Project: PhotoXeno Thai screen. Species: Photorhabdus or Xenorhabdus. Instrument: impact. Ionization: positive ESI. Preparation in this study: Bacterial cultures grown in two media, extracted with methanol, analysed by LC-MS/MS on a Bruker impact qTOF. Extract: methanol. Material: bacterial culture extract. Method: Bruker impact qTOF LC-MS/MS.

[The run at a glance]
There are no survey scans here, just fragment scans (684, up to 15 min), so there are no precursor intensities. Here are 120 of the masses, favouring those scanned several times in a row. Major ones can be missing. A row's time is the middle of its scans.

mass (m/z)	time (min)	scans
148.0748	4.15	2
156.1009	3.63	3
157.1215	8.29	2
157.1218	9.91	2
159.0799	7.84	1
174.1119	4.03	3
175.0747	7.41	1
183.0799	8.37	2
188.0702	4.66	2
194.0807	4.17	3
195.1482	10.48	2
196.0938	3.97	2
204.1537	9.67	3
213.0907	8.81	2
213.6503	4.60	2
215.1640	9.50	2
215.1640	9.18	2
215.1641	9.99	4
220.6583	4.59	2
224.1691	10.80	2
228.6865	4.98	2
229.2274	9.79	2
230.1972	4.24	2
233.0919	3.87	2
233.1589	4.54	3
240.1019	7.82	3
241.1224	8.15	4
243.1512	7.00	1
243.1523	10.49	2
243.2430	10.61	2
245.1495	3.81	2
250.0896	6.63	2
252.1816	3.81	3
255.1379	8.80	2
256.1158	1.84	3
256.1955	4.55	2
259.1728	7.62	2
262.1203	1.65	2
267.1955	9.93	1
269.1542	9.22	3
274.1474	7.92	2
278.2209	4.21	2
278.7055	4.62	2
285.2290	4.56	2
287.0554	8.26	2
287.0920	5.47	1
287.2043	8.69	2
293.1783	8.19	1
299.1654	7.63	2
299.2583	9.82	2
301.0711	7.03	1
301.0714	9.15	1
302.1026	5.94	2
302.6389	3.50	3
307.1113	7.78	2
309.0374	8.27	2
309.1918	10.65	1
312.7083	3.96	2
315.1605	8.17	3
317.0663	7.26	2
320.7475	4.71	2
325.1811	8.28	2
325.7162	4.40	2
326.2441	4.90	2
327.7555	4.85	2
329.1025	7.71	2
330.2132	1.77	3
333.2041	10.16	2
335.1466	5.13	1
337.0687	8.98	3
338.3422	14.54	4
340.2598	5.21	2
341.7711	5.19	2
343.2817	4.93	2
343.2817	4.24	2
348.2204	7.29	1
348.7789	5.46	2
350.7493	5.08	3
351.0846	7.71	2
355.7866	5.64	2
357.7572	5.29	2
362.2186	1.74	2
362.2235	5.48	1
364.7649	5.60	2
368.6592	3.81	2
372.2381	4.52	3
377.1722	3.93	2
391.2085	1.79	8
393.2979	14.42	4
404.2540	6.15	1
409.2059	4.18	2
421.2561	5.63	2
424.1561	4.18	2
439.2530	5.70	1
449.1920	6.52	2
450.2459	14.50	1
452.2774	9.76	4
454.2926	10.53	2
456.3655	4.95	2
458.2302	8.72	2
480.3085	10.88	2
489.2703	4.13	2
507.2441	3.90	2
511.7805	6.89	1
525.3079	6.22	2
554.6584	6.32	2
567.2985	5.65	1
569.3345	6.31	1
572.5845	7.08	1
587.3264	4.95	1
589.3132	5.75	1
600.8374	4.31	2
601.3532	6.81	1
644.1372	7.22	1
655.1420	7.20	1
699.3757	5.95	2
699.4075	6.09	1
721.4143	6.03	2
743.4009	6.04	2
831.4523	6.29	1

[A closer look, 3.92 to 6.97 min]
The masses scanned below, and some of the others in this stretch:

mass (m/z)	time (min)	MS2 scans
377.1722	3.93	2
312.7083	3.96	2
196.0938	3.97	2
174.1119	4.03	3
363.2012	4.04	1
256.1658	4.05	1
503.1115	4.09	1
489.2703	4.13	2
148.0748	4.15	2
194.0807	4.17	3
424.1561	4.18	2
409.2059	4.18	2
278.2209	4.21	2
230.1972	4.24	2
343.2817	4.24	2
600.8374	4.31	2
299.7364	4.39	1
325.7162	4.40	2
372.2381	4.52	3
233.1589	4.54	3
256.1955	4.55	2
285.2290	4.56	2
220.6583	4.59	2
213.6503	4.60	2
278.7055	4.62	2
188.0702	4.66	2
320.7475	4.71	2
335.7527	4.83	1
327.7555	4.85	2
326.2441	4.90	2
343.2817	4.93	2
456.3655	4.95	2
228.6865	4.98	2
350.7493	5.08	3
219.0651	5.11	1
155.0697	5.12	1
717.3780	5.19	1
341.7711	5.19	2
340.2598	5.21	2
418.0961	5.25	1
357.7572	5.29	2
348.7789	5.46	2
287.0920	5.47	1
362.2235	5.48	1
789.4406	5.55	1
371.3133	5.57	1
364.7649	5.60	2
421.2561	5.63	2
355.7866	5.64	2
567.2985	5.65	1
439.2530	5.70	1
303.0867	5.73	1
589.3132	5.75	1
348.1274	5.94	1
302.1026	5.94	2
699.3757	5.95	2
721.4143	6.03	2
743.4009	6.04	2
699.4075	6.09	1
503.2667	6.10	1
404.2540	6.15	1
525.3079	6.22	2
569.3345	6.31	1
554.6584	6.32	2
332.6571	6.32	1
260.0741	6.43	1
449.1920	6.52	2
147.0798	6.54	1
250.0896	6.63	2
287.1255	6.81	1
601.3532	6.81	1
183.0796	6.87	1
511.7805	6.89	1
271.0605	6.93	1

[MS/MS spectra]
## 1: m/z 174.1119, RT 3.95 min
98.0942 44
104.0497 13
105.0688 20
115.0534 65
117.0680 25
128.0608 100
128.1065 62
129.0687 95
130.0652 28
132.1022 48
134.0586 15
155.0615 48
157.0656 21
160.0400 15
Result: Fragment formulas: 132.1022 C6H14NO2+, 128.1065 C7H14NO+, 104.0497 C7H6N+, 98.0942 C6H12N+. Tentative composition C8H16NO3+. Much of the strong signal is not assigned to this ion.

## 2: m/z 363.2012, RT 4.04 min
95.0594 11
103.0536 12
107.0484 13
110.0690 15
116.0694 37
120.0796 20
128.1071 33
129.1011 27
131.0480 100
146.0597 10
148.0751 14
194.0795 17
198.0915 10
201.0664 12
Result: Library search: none. Ranked ion formulas (unconfirmed): C18H27N4O4+, score 0.09. Low-mass fragments fit 116.0694 C5H10NO2+.

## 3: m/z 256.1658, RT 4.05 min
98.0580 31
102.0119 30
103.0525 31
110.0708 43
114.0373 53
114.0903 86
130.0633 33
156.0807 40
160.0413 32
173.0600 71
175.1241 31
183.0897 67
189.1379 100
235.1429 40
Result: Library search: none. No formula scored well.

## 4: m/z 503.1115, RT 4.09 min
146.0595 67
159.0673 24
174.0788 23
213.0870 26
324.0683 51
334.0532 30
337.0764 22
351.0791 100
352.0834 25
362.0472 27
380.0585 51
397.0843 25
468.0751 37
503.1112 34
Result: Reads as metal adduct ion. (p = 0.60)

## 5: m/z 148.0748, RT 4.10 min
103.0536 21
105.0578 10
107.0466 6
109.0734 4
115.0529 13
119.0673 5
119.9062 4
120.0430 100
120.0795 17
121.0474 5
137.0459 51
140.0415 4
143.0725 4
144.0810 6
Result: Fragment formulas: 120.0795 C8H10N+, 120.0430 C7H6NO+, 103.0536 C8H7+. C9H10NO+; most likely C9H9NO as [M+H]+. No structure assigned. (p = 0.97).
Ranked candidates:
  benzocaine, CCOC(=O)c1ccc(N)cc1 as [M+H-H2O]+ (0.14)
  6-methyl-5H-cyclohepta[d][1,3]oxazole, CC1=CC=c2ocnc2=CC1 as [M+H]+ (0.07)
  2,3-dihydro-1,5-benzoxazepine, C1=Nc2ccccc2OCC1 as [M+H]+ (0.05)
  none of these (0.74)

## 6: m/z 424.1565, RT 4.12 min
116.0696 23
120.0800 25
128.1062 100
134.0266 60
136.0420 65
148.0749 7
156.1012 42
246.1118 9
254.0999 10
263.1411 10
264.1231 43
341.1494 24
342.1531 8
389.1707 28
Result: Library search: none. Ranked ion formulas (unconfirmed): C24H26NO4S+, score 0.14; C21H30NO4S2+, score 0.11. Low-mass fragments fit 116.0696 C5H10NO2+.

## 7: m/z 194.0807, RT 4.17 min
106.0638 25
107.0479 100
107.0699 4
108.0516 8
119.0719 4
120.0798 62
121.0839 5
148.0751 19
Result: Tentative composition C10H12NO3+. A better scan would help confirm this. (p = 0.67)

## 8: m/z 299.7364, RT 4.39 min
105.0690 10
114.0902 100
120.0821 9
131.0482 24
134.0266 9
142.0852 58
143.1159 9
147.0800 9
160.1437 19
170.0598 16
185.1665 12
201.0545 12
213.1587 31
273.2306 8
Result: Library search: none. No formula scored well.

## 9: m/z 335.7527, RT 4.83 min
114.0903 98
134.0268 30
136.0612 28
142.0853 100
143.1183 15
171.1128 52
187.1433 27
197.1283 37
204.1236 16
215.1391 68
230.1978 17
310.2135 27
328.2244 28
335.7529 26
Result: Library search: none. No formula scored well.

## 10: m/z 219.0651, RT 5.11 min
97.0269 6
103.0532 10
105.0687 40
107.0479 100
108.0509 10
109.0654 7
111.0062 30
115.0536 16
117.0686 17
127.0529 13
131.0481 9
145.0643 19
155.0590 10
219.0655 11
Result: Assigned ions: 111.0062 C5H3O3+, 107.0479 C7H7O+, 105.0687 C8H9+. C12H11O4+; most likely C12H10O4 as [M+H]+. No structure assigned. (p = 0.96).
Ranked candidates for C12H10O4 [M+H]+:
  4-hydroxy-6-[(4-hydroxyphenyl)methyl]pyran-2-one, O=c1cc(O)cc(Cc2ccc(O)cc2)o1 (0.21)
  O=c1cc(O)cc(Cc2cccc(O)c2)o1 (in silico) (0.13)
  none of these (0.66)

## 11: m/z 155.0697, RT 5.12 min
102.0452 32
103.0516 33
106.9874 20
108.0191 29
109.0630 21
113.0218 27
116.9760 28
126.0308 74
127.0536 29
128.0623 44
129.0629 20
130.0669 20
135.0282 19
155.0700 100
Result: The ion is C8H11O3+.

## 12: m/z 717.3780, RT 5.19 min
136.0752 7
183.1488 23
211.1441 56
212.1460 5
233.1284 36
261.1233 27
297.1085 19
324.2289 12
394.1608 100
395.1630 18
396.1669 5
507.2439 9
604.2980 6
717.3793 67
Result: Peaks explained: 211.1441 C11H19N2O2+, 183.1488 C10H19N2O+, 136.0752 C8H10NO+. C35H53N6O10+; most likely C35H52N6O10 as [M+H]+. No structure assigned. (p = 1.00) Class: Peptidomimetics.

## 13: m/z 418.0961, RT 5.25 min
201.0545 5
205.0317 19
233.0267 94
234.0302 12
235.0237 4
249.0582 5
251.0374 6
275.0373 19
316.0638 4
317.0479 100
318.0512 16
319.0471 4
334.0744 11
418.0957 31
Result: Tentative composition C20H20NO7S+. (p = 0.51)

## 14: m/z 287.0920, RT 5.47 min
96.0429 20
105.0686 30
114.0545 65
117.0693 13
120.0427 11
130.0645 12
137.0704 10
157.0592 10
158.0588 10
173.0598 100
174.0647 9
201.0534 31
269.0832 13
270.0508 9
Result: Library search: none. No formula scored well. Mass differences fit H2O to 269.0832.

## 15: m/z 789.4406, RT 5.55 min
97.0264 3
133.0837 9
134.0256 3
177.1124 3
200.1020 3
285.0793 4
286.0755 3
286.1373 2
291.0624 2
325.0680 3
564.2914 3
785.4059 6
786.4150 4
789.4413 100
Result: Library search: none. No formula scored well.

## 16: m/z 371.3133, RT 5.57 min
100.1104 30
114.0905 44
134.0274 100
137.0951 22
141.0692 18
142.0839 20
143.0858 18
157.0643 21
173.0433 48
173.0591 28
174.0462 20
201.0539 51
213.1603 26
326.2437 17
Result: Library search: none. No formula scored well. Low-mass fragments fit 100.1104 C6H14N+.

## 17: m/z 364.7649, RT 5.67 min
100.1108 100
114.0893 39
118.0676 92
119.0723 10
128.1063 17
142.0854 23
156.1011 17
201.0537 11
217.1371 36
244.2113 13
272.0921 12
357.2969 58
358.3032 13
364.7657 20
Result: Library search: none. No formula scored well. Low-mass fragments fit 100.1108 C6H14N+.

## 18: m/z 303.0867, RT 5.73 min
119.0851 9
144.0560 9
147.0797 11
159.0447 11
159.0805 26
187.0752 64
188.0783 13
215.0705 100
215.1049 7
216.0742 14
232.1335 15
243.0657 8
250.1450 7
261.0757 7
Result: Fragments: 215.0705 C13H11O3+, 187.0752 C12H11O2+, 159.0805 C11H11O+, 159.0447 C10H7O2+, 147.0797 C10H11O+, 119.0851 C9H11+. C16H15O6+; most likely C16H14O6 as [M+H]+. No structure assigned. (p = 0.80)

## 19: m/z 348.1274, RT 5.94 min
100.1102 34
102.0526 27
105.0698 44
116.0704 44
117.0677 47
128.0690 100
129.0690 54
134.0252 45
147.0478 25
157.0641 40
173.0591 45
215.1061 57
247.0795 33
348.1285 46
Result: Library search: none. Ranked ion formulas (unconfirmed): C18H22NO4S+, score 0.11. Low-mass fragments fit 116.0704 C5H10NO2+, 102.0526 C4H8NO2+, 100.1102 C6H14N+.

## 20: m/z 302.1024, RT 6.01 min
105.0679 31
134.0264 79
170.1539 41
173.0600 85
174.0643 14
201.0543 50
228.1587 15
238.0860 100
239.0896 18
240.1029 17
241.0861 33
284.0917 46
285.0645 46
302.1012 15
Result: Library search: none. Ranked ion formulas (unconfirmed): C13H20NO5S+, score 0.40. Mass differences fit H2O to 284.0917, CH2O2 + H2O to 238.0860, C5H7NO3 to 173.0600.

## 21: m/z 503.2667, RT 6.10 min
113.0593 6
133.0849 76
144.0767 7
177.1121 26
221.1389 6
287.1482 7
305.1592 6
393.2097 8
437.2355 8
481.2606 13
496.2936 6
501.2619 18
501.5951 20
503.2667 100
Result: Assigned product ions: 177.1121 C8H17O4+, 133.0849 C6H13O3+. Tentative composition C21H43O13+. (p = 0.58)

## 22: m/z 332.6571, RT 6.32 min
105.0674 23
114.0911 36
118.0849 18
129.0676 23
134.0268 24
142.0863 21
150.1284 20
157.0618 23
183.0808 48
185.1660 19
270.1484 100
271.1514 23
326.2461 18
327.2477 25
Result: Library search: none. No formula scored well. Low-mass fragments fit 118.0849 C5H12NO2+.

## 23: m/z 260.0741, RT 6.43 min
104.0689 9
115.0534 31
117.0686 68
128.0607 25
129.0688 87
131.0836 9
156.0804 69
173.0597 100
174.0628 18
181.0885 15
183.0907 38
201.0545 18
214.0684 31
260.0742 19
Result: Fragments: 214.0684 C13H12NS+, 173.0597 C11H9O2+, 156.0804 C11H10N+, 129.0688 C10H9+, 117.0686 C9H9+, 115.0534 C9H7+. C14H14NO2S+; most likely C14H13NO2S as [M+H]+. No structure assigned. (p = 0.89)

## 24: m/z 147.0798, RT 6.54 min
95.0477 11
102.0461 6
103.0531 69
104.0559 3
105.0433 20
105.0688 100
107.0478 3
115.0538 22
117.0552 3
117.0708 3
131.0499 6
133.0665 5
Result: Fragments: 131.0499 C9H7O+, 115.0538 C9H7+, 105.0688 C8H9+, 103.0531 C8H7+, 95.0477 C6H7O+. The ion is C10H11O+. (p = 0.99)

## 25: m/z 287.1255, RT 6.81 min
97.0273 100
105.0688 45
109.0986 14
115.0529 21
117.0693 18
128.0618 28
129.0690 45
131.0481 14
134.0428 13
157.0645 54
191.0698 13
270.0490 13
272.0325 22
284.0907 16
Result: Fragment formulas: 157.0645 C11H9O+, 129.0690 C10H9+, 117.0693 C9H9+, 115.0529 C9H7+, 105.0688 C8H9+, 97.0273 C5H5O2+. C17H19O4+; most likely C17H18O4 as [M+H]+. No structure assigned. (p = 0.72)

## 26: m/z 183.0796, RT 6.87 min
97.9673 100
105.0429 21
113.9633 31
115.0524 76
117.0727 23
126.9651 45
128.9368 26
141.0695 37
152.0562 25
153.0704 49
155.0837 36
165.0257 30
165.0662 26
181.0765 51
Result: Tentative composition C13H11O+. Much of the strong signal is not assigned to this ion.

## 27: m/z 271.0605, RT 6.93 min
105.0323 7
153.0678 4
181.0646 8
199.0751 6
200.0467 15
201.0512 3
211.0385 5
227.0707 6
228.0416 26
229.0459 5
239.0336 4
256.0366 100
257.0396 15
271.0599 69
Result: Fragments: 181.0646 C13H9O+, 105.0323 C7H5O+. The ion is C15H11O5+. (p = 1.00) Class: Anthracenes.

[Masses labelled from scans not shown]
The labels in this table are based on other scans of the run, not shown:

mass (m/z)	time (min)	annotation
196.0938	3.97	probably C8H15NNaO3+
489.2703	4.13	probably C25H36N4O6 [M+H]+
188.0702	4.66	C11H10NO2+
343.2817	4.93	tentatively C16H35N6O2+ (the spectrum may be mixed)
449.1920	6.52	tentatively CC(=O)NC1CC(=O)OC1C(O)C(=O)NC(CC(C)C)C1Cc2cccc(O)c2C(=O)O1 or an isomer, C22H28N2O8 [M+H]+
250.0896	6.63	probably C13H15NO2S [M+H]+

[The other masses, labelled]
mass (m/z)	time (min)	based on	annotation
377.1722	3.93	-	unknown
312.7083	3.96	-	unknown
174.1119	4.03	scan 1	tentatively C8H16NO3+ (the spectrum may be mixed)
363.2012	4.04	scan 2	unknown
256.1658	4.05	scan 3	unknown
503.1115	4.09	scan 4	probably a metal adduct ion
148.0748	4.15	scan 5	probably C9H9NO [M+H]+
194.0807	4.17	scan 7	tentatively C10H12NO3+
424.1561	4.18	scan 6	unknown
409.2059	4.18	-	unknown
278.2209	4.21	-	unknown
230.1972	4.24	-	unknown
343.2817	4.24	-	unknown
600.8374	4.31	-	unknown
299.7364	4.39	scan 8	unknown
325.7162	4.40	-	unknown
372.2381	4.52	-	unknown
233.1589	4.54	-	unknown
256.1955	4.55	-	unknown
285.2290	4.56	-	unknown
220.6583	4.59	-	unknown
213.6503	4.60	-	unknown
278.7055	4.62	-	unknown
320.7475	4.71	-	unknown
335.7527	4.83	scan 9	unknown
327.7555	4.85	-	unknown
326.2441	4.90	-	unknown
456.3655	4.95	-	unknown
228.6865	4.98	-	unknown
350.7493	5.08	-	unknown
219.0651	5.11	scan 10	probably C12H10O4 [M+H]+
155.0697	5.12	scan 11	probably C8H11O3+
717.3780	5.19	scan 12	probably C35H52N6O10 [M+H]+
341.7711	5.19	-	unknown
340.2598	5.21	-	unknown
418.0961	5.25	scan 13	tentatively C20H20NO7S+
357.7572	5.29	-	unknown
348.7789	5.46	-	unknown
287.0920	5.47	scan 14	unknown
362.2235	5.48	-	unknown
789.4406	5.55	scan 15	unknown
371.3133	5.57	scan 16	unknown
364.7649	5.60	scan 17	unknown
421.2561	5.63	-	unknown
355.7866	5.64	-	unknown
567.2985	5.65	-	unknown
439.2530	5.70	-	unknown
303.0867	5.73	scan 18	probably C16H14O6 [M+H]+
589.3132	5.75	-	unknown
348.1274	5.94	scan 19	unknown
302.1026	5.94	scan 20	unknown
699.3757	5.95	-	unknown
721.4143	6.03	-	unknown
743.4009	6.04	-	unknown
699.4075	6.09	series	likely a PEG-type polymer or detergent, one of a series 44.026 Da apart in neutral mass
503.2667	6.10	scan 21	tentatively C21H43O13+
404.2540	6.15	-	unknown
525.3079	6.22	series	likely a PEG-type polymer or detergent, one of a series 44.026 Da apart in neutral mass
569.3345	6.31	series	likely a PEG-type polymer or detergent, one of a series 44.026 Da apart in neutral mass
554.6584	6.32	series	likely a PEG-type polymer or detergent, one of a series 44.026 Da apart in neutral mass
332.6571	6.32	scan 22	unknown
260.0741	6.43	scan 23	probably C14H13NO2S [M+H]+
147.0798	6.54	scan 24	C10H11O+
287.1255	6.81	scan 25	probably C17H18O4 [M+H]+
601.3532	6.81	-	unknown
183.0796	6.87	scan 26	tentatively C13H11O+ (the spectrum may be mixed)
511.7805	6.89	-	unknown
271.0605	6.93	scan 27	C15H11O5+